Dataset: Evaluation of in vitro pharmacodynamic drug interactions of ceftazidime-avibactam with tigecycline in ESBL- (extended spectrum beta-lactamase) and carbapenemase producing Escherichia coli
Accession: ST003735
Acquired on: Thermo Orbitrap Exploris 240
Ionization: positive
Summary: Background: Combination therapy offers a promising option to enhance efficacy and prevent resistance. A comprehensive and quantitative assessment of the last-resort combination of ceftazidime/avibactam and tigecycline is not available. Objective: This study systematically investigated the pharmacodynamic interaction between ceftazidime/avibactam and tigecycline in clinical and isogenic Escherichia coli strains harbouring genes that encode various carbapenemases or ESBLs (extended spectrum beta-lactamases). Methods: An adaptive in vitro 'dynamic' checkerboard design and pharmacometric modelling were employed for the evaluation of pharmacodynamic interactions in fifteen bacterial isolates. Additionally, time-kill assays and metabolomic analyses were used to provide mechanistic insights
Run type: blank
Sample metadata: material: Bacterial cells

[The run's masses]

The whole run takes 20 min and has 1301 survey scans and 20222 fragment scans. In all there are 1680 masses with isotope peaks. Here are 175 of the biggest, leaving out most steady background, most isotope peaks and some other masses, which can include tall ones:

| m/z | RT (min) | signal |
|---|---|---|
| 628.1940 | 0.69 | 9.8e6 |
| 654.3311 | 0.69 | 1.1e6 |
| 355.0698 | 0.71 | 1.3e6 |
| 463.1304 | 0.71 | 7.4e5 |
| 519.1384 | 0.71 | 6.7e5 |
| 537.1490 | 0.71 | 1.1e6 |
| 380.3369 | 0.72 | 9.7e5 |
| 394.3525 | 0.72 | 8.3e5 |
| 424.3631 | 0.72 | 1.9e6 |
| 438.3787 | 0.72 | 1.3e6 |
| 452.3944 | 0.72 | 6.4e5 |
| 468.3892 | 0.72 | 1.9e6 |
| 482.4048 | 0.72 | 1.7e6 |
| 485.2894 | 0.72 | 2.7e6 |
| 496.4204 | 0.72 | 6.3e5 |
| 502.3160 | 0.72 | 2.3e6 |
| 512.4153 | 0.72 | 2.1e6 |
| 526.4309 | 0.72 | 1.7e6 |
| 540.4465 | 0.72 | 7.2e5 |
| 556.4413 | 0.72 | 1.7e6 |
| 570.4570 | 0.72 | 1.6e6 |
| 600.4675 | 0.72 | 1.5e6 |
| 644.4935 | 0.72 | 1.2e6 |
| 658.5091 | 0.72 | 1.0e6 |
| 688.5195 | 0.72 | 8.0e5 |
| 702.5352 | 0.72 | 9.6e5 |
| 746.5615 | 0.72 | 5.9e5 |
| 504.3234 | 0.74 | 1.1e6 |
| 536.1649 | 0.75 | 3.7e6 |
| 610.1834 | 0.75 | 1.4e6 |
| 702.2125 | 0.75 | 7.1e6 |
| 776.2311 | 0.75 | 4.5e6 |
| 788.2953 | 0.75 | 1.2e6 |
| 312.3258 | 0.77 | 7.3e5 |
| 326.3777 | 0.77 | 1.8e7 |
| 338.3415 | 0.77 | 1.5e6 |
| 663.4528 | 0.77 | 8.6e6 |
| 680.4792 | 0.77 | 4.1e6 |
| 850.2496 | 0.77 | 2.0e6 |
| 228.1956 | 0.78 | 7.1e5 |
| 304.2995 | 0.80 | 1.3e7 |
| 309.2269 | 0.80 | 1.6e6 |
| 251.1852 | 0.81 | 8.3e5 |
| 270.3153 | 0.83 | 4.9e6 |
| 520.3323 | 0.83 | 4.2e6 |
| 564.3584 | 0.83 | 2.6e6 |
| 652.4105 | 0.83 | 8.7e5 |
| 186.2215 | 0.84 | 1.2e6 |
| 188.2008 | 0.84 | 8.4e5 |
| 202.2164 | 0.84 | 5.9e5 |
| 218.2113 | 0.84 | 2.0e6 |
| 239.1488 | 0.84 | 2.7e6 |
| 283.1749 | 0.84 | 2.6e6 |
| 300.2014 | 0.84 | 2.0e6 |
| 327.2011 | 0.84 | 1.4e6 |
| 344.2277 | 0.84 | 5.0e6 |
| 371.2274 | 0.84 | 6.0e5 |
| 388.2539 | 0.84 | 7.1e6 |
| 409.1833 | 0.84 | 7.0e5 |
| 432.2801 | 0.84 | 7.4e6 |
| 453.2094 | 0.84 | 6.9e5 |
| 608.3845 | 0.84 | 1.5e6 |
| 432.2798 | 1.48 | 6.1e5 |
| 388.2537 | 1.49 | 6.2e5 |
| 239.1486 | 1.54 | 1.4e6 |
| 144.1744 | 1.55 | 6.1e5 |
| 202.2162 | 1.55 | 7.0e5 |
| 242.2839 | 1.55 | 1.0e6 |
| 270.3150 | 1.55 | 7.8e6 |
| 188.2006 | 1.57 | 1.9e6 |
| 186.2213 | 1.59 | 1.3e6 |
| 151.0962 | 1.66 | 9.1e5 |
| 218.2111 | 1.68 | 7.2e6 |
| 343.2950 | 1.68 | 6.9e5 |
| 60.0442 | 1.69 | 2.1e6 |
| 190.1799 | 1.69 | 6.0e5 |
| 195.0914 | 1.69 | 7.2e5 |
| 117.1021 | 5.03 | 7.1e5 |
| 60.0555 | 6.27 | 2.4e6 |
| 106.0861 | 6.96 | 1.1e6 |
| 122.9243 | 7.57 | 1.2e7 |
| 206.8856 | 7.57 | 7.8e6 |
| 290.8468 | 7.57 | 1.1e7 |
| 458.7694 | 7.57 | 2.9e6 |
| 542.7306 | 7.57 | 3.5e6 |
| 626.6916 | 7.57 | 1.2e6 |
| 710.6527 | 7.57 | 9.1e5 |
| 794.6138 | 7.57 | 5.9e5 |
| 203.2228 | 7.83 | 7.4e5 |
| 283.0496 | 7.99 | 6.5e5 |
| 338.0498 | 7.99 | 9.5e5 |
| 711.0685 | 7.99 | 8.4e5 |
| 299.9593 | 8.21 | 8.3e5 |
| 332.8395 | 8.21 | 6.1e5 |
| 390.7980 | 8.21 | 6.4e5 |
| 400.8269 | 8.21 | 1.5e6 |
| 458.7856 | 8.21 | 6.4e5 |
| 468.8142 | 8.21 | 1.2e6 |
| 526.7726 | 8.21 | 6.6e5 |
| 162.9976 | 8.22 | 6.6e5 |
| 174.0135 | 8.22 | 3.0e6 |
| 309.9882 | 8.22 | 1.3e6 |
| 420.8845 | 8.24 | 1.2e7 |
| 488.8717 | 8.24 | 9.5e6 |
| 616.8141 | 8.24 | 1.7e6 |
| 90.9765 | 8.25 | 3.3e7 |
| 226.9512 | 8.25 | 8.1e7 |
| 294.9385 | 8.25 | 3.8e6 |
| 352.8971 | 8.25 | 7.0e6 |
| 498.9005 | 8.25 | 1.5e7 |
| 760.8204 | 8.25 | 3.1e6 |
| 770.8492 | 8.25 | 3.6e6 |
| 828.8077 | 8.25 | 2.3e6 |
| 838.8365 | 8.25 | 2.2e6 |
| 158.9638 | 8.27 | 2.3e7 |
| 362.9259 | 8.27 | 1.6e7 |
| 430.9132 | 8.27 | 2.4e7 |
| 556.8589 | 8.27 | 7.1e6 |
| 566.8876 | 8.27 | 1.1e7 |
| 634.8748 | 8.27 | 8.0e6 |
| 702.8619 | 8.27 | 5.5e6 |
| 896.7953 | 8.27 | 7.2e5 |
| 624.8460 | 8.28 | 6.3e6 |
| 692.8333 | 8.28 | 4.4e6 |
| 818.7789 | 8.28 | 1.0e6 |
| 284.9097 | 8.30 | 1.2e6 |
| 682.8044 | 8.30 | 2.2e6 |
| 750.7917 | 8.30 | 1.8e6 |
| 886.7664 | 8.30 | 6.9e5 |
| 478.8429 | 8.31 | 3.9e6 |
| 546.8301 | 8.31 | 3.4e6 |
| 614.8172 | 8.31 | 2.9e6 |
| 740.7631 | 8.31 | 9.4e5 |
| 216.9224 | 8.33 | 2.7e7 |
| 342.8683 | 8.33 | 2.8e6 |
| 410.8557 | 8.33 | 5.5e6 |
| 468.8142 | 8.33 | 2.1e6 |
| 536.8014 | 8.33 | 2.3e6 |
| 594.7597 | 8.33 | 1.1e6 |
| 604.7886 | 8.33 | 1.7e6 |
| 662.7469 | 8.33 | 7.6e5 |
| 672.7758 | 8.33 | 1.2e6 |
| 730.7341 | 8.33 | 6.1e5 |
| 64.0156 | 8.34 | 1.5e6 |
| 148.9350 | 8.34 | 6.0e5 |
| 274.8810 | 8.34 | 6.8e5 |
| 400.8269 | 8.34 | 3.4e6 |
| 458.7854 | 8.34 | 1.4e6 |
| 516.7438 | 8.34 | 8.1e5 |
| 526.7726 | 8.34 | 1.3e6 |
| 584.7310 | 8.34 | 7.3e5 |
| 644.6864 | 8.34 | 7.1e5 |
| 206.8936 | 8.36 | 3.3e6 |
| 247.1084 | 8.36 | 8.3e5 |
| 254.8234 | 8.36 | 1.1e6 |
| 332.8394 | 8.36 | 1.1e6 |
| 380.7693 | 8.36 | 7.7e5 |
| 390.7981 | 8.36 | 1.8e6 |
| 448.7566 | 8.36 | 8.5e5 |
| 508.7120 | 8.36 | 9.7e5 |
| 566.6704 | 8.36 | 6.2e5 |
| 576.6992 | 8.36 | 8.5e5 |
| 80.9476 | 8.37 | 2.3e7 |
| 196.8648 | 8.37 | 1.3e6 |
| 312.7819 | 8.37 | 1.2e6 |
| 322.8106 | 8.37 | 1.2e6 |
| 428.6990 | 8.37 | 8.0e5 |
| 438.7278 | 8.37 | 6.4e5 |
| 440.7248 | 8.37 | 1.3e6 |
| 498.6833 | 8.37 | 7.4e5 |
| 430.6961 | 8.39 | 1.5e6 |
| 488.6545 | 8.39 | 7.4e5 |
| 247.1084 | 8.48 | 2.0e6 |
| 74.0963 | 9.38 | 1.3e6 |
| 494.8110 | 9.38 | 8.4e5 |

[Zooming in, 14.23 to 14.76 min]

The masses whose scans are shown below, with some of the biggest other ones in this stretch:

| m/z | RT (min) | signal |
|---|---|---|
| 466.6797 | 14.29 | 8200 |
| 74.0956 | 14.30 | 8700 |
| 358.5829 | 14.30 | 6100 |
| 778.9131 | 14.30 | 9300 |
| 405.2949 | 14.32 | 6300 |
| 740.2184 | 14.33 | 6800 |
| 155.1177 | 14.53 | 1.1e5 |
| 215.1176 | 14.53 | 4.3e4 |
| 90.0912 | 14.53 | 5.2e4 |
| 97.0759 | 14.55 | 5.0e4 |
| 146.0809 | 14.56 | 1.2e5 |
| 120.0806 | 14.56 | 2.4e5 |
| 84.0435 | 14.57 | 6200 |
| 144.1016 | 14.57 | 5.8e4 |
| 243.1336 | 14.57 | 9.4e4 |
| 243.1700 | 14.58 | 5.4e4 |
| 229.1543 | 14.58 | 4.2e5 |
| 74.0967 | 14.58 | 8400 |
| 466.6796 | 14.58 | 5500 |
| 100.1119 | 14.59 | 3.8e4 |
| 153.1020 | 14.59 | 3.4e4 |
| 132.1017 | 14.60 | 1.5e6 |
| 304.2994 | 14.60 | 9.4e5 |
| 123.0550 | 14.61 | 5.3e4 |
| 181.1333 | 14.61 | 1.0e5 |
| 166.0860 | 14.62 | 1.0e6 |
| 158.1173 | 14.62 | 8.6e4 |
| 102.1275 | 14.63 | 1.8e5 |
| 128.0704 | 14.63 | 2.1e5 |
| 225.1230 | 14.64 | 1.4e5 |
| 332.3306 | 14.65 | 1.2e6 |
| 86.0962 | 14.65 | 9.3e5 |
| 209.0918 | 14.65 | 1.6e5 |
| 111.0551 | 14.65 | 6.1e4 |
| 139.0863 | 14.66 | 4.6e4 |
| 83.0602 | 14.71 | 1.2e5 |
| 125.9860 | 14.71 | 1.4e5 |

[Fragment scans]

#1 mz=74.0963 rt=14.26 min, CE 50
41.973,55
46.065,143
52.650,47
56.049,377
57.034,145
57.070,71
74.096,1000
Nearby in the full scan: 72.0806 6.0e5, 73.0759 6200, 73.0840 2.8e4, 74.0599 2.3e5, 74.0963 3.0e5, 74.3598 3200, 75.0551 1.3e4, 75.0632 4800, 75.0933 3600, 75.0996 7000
Ion C4H12N+, likely [M+H]+ of C4H11N; structure open.

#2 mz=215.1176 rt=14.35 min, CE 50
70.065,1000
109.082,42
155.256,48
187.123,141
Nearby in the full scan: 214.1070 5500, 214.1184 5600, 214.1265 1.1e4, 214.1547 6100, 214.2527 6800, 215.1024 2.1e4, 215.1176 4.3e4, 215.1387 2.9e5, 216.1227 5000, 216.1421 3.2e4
Ion C13H15N2O+, likely [M+H]+ of C13H14N2O; structure open. (p = 0.71) The spectrum may be mixed.
Annotated peaks: 70.065 C4H8N+ | 187.123 C12H15N2+ (CO lost)

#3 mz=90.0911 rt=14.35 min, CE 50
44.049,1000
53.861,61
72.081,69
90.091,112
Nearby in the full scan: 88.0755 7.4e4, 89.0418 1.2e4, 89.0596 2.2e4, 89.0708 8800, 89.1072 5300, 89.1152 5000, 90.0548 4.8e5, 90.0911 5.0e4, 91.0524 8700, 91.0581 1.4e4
Ion C4H12NO+, likely [M+H]+ of C4H11NO; structure open. (p = 0.99) The spectrum may be mixed.
Structure candidates for C4H11NO [M+H]+, most likely first: Dimethylethanolamine, CN(C)CCO 38% | 2-(ethylamino)ethanol, CCNCCO 12% | 3-(methylamino)propan-1-ol, CNCCCO 4% | something else 46%
Annotated peaks: 44.049 C2H6N+ (C2H6O lost) | 72.081 C4H10N+ (H2O lost) | 90.091 C4H12NO+ (precursor)

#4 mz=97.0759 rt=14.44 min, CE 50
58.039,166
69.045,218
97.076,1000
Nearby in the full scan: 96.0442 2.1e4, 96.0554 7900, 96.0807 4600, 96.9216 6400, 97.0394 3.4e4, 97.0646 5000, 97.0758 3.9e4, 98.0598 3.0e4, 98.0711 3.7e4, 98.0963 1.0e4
The ion is C5H9N2+. Another ion of the same compound would help confirm this. (p = 0.96).
Annotated peaks: 69.045 C3H5N2+ (C2H4 lost) | 97.076 C5H9N2+ (precursor)

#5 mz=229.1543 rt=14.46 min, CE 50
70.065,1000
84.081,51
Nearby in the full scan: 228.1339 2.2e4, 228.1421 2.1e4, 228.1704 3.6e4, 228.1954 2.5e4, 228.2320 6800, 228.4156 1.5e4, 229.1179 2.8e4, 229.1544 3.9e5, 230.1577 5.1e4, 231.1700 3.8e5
Ion formula probably C11H21N2O3+. (p = 0.69).
Annotated peaks: 70.065 C4H8N+ | 84.081 C5H10N+

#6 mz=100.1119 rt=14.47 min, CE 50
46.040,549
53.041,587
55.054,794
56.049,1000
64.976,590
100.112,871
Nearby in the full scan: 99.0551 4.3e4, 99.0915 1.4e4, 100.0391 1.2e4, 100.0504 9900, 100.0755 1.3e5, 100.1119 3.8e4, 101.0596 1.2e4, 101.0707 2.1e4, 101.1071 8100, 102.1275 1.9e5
Ion C6H14N+, likely [M+H]+ of C6H13N; structure open. (p = 0.83) The spectrum may be mixed.
Structure candidates for C6H13N [M+H]+, most likely first: 4-Methylpiperidine, CC1CCNCC1 26% | 2-ethyl-3-methylcyclopropan-1-amine, CCC1C(C)C1N 8% | 1,2,3-trimethylcyclopropan-1-amine, CC1C(C)C1(C)N 5% | something else 61%
Annotated peaks: 55.054 C4H7+ (C2H7N lost) | 56.049 C3H6N+ (C3H8 lost) | 100.112 C6H14N+ (precursor)

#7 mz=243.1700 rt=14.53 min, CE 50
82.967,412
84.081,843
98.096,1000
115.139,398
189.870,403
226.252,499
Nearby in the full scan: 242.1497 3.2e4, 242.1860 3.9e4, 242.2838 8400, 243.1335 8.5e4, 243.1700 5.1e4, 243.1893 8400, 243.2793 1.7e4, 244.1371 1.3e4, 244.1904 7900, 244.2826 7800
The ion is C12H23N2O3+. A better scan would help confirm this. (p = 0.94) The spectrum may be mixed.
Annotated peaks: 84.081 C5H10N+ | 98.096 C6H12N+

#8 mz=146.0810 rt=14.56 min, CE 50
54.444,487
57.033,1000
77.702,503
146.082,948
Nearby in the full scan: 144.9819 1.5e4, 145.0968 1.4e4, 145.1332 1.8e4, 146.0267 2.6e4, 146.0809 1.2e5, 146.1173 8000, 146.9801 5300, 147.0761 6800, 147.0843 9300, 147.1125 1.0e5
The ion is C6H12NO3+. A better scan would help confirm this. (p = 0.91).
Annotated peaks: 57.033 C3H5O+ (C3H7NO2 lost) | 146.082 C6H12NO3+ (precursor)

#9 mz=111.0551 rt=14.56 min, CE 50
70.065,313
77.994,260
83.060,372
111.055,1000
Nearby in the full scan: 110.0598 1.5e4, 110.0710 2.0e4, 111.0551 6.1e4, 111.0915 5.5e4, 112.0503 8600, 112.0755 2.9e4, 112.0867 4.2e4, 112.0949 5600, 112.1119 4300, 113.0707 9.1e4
The ion is C5H7N2O+.

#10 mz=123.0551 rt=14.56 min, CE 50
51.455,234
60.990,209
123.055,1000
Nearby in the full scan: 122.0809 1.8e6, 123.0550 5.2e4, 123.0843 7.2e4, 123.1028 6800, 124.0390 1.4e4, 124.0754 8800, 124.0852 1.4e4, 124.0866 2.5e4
Ion formula probably C6H7N2O+. A better scan would help confirm this. The spectrum may be mixed.

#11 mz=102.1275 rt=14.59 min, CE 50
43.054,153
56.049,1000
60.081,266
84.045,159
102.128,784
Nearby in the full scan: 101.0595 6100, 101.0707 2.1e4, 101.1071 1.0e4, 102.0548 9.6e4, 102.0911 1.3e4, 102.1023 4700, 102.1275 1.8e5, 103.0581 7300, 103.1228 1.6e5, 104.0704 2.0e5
Ion C6H16N+, likely [M+H]+ of C6H15N; structure open.

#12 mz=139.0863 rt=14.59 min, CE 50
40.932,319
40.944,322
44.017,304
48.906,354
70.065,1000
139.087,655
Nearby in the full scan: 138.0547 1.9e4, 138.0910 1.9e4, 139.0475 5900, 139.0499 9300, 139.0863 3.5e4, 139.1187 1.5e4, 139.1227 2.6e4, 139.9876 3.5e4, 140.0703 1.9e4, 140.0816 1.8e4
Ion C7H11N2O+, likely [M+H]+ of C7H10N2O; structure open. The spectrum may be mixed.

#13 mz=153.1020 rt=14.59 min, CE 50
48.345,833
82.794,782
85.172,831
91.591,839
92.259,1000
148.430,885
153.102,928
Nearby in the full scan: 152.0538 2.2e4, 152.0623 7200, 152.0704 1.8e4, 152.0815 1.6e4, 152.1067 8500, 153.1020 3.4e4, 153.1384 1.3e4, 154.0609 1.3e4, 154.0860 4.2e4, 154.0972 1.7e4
Ion formula probably C8H13N2O+. May be an in-source fragment. Some main peaks are unassigned, so the spectrum may be mixed.

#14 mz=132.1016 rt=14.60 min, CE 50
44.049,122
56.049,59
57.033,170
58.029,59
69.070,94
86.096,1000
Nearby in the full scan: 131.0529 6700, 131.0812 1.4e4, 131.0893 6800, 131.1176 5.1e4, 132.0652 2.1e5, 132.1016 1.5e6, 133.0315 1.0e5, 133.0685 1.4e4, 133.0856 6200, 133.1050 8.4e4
Likely Leucine, CC(C)CC(N)C(=O)O or a close isomer (C6H13NO2, [M+H]+). (p = 0.83).
Annotated peaks: 44.049 C2H6N+ (C4H8O2 lost) | 56.049 C3H6N+ (C3H8O2 lost) | 57.033 C3H5O+ (C3H9NO lost) | 58.029 C2H4NO+ (C4H10O lost) | 69.070 C5H9+ (CH5NO2 lost) | 86.096 C5H12N+ (CH2O2 lost)

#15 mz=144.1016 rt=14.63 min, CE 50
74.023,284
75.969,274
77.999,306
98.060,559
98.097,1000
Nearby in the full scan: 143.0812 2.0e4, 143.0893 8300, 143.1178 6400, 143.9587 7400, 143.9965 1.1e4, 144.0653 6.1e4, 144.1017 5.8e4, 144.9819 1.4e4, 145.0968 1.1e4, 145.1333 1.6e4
The ion is C7H14NO2+. (p = 0.98).
Annotated peaks: 98.060 C5H8NO+ (C2H6O lost) | 98.097 C6H12N+ (CH2O2 lost)

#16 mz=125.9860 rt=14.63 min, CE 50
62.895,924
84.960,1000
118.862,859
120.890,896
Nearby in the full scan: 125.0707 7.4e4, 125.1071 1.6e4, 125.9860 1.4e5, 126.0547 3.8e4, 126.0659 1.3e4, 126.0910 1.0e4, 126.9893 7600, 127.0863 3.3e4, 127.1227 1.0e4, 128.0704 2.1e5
Likely inorganic or metal-containing ion. (p = 0.65)

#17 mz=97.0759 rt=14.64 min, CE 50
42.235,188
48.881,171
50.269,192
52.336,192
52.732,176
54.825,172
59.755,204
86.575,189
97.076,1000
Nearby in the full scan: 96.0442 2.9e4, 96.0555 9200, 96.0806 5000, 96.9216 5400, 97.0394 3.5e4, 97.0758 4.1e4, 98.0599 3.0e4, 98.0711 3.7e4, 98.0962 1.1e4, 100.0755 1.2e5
The ion is C5H9N2+. Another ion of the same compound would help confirm this.

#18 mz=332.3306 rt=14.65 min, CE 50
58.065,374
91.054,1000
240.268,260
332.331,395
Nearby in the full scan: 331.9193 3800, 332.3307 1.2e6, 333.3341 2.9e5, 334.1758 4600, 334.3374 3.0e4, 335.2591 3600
[M]+ of C23H42N: Benzyl-dimethyl-tetradecylammonium, CCCCCCCCCCCCCC[N+](C)(C)Cc1ccccc1, or an isomer much like it. (p = 0.97). Likely class: Benzene and substituted derivatives.
Annotated peaks: 58.065 C3H8N+ | 91.054 C7H7+ | 240.268 C16H34N+ (C7H8 lost) | 332.331 C23H42N+ (precursor)

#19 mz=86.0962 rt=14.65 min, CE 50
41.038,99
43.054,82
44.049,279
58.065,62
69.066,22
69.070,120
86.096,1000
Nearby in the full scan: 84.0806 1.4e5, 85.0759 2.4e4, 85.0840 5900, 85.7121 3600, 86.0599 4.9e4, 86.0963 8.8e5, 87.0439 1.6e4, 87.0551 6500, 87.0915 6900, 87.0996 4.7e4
The ion is C5H12N+. (p = 1.00).
Annotated peaks: 41.038 C3H5+ (C2H7N lost) | 43.054 C3H7+ (C2H5N lost) | 44.049 C2H6N+ (C3H6 lost) | 58.065 C3H8N+ (C2H4 lost) | 69.070 C5H9+ (NH3 lost) | 86.096 C5H12N+ (precursor)

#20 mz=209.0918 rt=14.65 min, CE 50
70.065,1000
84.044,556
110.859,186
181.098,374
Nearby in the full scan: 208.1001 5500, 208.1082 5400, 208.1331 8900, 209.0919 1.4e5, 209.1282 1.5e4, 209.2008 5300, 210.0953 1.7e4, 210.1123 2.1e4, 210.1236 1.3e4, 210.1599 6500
The ion is C10H13N2O3+. (p = 1.00).
Structure candidates, most likely first: 1,7-diazatricyclo[7.3.0.03,7]dodecane-2,6,8-trione, O=C1C2CCC(=O)N2C(=O)C2CCCN12 as [M+H]+ 21% | Cyclo(Pro-Glu), O=C(O)CCC1NC(=O)C2CCCN2C1=O as [M+H-H2O]+ 10% | PyroGlu-Pro, O=C1CCC(C(=O)N2CCCC2C(=O)O)N1 as [M+H-H2O]+ 6% | something else 63%
Annotated peaks: 70.065 C4H8N+ | 84.044 C4H6NO+ | 181.098 C9H13N2O2+ (CO lost)

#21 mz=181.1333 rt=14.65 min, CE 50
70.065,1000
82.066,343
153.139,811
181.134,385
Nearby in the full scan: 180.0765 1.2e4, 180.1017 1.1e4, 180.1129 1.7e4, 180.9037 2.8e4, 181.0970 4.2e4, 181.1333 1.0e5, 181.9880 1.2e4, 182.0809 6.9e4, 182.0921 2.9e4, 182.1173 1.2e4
Ion C10H17N2O+, likely [M+H]+ of C10H16N2O; structure open. (p = 0.92).
Annotated peaks: 70.065 C4H8N+ | 82.066 C5H8N+ (C5H9NO lost) | 153.139 C9H17N2+ (CO lost) | 181.134 C10H17N2O+ (precursor)

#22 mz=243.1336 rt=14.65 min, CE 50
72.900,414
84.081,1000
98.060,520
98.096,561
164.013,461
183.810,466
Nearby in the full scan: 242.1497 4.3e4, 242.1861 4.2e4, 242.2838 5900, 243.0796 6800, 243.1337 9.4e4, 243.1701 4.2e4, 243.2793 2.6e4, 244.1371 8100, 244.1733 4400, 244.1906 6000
The ion is C11H19N2O4+. (p = 0.98).
Annotated peaks: 84.081 C5H10N+ | 98.060 C5H8NO+ | 98.096 C6H12N+

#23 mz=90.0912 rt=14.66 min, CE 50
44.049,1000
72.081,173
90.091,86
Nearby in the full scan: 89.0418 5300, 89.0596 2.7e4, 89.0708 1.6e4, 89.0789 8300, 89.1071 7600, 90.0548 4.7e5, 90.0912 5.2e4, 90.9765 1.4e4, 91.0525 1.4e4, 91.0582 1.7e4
Ion C4H12NO+, likely [M+H]+ of C4H11NO; structure open. (p = 0.99). Likely class: Organonitrogen compounds.
Structure candidates for C4H11NO [M+H]+, most likely first: Dimethylethanolamine, CN(C)CCO 38% | 2-(ethylamino)ethanol, CCNCCO 12% | 3-(methylamino)propan-1-ol, CNCCCO 4% | something else 46%
Annotated peaks: 44.049 C2H6N+ (C2H6O lost) | 72.081 C4H10N+ (H2O lost) | 90.091 C4H12NO+ (precursor)

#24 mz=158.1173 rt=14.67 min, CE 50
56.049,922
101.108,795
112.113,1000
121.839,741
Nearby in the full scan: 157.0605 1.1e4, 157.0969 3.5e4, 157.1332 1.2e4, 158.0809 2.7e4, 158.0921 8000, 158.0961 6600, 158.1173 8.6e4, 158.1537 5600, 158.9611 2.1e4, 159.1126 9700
The ion is C8H16NO2+. (p = 0.99).
Annotated peaks: 56.049 C3H6N+ | 112.113 C7H14N+ (CH2O2 lost)

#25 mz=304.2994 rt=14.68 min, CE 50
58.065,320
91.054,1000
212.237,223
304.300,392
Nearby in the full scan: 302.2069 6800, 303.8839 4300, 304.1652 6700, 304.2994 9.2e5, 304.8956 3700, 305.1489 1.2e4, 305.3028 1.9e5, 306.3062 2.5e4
[M]+ of C21H38N: Benzododecinium, CCCCCCCCCCCC[N+](C)(C)Cc1ccccc1, or an isomer much like it. (p = 0.97).
Annotated peaks: 58.065 C3H8N+ | 91.054 C7H7+ | 212.237 C14H30N+ (C7H8 lost) | 304.300 C21H38N+ (precursor)

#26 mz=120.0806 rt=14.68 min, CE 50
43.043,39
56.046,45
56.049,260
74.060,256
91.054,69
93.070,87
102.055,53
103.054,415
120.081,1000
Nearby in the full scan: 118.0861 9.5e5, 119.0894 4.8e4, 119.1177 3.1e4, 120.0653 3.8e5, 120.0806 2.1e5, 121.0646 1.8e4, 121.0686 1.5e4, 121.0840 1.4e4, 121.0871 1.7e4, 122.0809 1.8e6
The ion is C8H10N+. May be an in-source fragment. (p = 1.00).
Annotated peaks: 56.049 C3H6N+ (C5H4 lost) | 91.054 C7H7+ (CH3N lost) | 93.070 C7H9+ (HCN lost) | 103.054 C8H7+ (NH3 lost) | 120.081 C8H10N+ (precursor)

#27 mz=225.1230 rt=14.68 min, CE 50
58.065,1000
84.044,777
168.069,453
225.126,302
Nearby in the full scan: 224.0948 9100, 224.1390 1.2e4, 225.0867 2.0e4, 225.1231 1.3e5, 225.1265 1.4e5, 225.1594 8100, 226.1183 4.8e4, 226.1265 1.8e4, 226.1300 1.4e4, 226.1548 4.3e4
The ion is C11H17N2O3+. (p = 0.96).
Annotated peaks: 58.065 C3H8N+ | 84.044 C4H6NO+ | 225.126 C11H17N2O3+ (precursor)

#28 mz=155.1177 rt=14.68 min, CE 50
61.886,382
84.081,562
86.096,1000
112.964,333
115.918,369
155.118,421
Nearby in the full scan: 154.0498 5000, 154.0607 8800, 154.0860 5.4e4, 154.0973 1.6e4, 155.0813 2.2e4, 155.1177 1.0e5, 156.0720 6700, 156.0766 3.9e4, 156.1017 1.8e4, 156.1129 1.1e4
The ion is C8H15N2O+. (p = 0.97).
Annotated peaks: 84.081 C5H10N+ (C3H5NO lost) | 86.096 C5H12N+ (C3H3NO lost) | 155.118 C8H15N2O+ (precursor)

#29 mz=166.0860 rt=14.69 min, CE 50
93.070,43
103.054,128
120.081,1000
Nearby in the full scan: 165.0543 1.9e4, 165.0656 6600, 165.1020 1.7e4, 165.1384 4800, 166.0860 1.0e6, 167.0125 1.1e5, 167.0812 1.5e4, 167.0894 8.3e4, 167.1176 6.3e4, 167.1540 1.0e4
C9H11NO2, seen as [M+H]+; assigned to Phenylalanine, NC(Cc1ccccc1)C(=O)O. (p = 0.94).
Structure candidates for C9H11NO2 [M+H]+, most likely first: Phenylalanine, NC(Cc1ccccc1)C(=O)O 94% | something else 6%
Annotated peaks: 93.070 C7H9+ (C2H3NO2 lost) | 103.054 C8H7+ (CH5NO2 lost) | 120.081 C8H10N+ phenylalanine immonium

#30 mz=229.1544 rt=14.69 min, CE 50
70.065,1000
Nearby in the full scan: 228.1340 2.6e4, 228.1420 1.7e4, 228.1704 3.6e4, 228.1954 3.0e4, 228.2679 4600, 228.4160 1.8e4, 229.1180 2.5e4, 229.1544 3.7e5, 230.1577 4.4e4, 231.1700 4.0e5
The ion is C11H21N2O3+. (p = 0.94).
Annotated peaks: 70.065 C4H8N+

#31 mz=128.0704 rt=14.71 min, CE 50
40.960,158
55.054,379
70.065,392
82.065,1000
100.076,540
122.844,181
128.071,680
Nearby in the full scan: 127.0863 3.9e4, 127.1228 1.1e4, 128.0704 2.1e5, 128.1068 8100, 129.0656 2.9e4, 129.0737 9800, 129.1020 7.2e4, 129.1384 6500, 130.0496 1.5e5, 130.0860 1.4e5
The ion is C6H10NO2+. (p = 1.00).
Annotated peaks: 55.054 C4H7+ (C2H3NO2 lost) | 70.065 C4H8N+ (C2H2O2 lost) | 82.065 C5H8N+ (CH2O2 lost) | 100.076 C5H10NO+ (CO lost) | 128.071 C6H10NO2+ (precursor)

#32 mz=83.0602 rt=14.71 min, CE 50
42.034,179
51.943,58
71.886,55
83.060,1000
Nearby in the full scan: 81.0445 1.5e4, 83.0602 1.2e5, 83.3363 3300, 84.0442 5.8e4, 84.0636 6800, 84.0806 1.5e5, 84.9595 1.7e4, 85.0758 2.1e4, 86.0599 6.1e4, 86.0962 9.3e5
The ion is C4H7N2+. (p = 0.96).
Annotated peaks: 42.034 C2H4N+ (C2H3N lost) | 83.060 C4H7N2+ (precursor)

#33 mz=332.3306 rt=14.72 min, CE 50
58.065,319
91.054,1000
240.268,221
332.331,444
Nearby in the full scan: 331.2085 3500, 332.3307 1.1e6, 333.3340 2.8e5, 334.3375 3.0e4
The ion is C23H42N+. (p = 1.00). Likely class: Benzene and substituted derivatives.
Annotated peaks: 58.065 C3H8N+ | 91.054 C7H7+ | 240.268 C16H34N+ (C7H8 lost) | 332.331 C23H42N+ (precursor)

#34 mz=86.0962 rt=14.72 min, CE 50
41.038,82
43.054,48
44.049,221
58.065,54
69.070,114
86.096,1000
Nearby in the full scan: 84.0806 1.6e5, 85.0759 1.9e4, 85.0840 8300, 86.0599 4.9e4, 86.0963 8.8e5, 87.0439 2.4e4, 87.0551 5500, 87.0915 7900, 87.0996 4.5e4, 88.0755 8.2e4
The ion is C5H12N+. (p = 1.00).
Annotated peaks: 41.038 C3H5+ (C2H7N lost) | 43.054 C3H7+ (C2H5N lost) | 44.049 C2H6N+ (C3H6 lost) | 58.065 C3H8N+ (C2H4 lost) | 69.070 C5H9+ (NH3 lost) | 86.096 C5H12N+ (precursor)

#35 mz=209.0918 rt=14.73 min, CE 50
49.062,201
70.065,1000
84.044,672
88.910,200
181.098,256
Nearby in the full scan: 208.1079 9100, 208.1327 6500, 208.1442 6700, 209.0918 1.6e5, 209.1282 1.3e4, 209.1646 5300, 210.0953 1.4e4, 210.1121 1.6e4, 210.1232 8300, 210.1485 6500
The ion is C10H13N2O3+. (p = 0.96). Likely class: Carboxylic acids and derivatives.
Annotated peaks: 70.065 C4H8N+ | 84.044 C4H6NO+ | 181.098 C9H13N2O2+ (CO lost)

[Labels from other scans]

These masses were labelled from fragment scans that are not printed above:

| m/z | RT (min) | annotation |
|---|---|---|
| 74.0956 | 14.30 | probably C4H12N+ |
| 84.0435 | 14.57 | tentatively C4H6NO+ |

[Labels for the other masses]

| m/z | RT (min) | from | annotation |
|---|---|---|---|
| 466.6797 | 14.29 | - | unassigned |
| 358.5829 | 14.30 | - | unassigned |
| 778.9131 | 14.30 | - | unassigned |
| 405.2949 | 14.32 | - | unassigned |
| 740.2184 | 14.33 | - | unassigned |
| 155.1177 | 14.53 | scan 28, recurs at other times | C8H15N2O+ (perhaps background, or a peak's tail) |
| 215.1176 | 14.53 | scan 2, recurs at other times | probably C13H14N2O [M+H]+ (the spectrum may be mixed) (perhaps background, or a peak's tail) |
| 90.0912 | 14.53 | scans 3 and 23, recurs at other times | probably C4H11NO [M+H]+ (the spectrum may be mixed) (perhaps background, or a peak's tail) |
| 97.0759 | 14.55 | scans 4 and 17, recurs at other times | probably C5H9N2+ (perhaps background, or a peak's tail) |
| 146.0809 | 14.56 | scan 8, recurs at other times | probably C6H12NO3+ (perhaps background, or a peak's tail) |
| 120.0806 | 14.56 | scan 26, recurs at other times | C8H10N+ (perhaps background, or a peak's tail) |
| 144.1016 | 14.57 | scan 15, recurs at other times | C7H14NO2+ (perhaps background, or a peak's tail) |
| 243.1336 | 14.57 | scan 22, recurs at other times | C11H19N2O4+ (perhaps background, or a peak's tail) |
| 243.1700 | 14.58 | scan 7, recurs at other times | probably C12H23N2O3+ (the spectrum may be mixed) (perhaps background, or a peak's tail) |
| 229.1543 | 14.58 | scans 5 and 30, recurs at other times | tentatively C11H21N2O3+ (perhaps background, or a peak's tail) |
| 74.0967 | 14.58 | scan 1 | probably C4H11N [M+H]+ |
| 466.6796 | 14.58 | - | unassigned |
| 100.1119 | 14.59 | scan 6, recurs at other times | probably C6H13N [M+H]+ (the spectrum may be mixed) (perhaps background, or a peak's tail) |
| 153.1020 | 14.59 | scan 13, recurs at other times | tentatively C8H13N2O+ (the spectrum may be mixed) (perhaps background, or a peak's tail) |
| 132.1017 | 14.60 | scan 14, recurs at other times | likely Leucine or an isomer, C6H13NO2 [M+H]+ (perhaps background, or a peak's tail) |
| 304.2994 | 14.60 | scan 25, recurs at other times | Benzododecinium or an isomer, C21H38N [M]+, usually a lab contaminant (perhaps background, or a peak's tail) |
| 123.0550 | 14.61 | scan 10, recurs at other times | tentatively C6H7N2O+ (the spectrum may be mixed) (perhaps background, or a peak's tail) |
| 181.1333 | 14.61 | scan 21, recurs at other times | probably C10H16N2O [M+H]+ (perhaps background, or a peak's tail) |
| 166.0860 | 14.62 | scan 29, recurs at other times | Phenylalanine, C9H11NO2 [M+H]+ (perhaps background, or a peak's tail) |
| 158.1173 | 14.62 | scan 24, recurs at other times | C8H16NO2+ (perhaps background, or a peak's tail) |
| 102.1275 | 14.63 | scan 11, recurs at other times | probably C6H15N [M+H]+ (perhaps background, or a peak's tail) |
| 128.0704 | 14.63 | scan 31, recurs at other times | C6H10NO2+ (perhaps background, or a peak's tail) |
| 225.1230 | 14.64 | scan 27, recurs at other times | C11H17N2O3+ (perhaps background, or a peak's tail) |
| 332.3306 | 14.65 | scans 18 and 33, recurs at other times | Benzyl-dimethyl-tetradecylammonium or an isomer, C23H42N [M]+, usually a lab contaminant (perhaps background, or a peak's tail) |
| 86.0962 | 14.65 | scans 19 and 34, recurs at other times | C5H12N+ (perhaps background, or a peak's tail) |
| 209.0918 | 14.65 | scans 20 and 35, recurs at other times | C10H13N2O3+ (perhaps background, or a peak's tail) |
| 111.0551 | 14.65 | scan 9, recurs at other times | probably C5H7N2O+ (perhaps background, or a peak's tail) |
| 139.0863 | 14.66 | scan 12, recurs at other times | probably C7H10N2O [M+H]+ (the spectrum may be mixed) (perhaps background, or a peak's tail) |
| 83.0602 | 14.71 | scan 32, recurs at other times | C4H7N2+ (perhaps background, or a peak's tail) |
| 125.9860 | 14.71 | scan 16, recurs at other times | probably an inorganic or metal-containing ion (perhaps background, or a peak's tail) |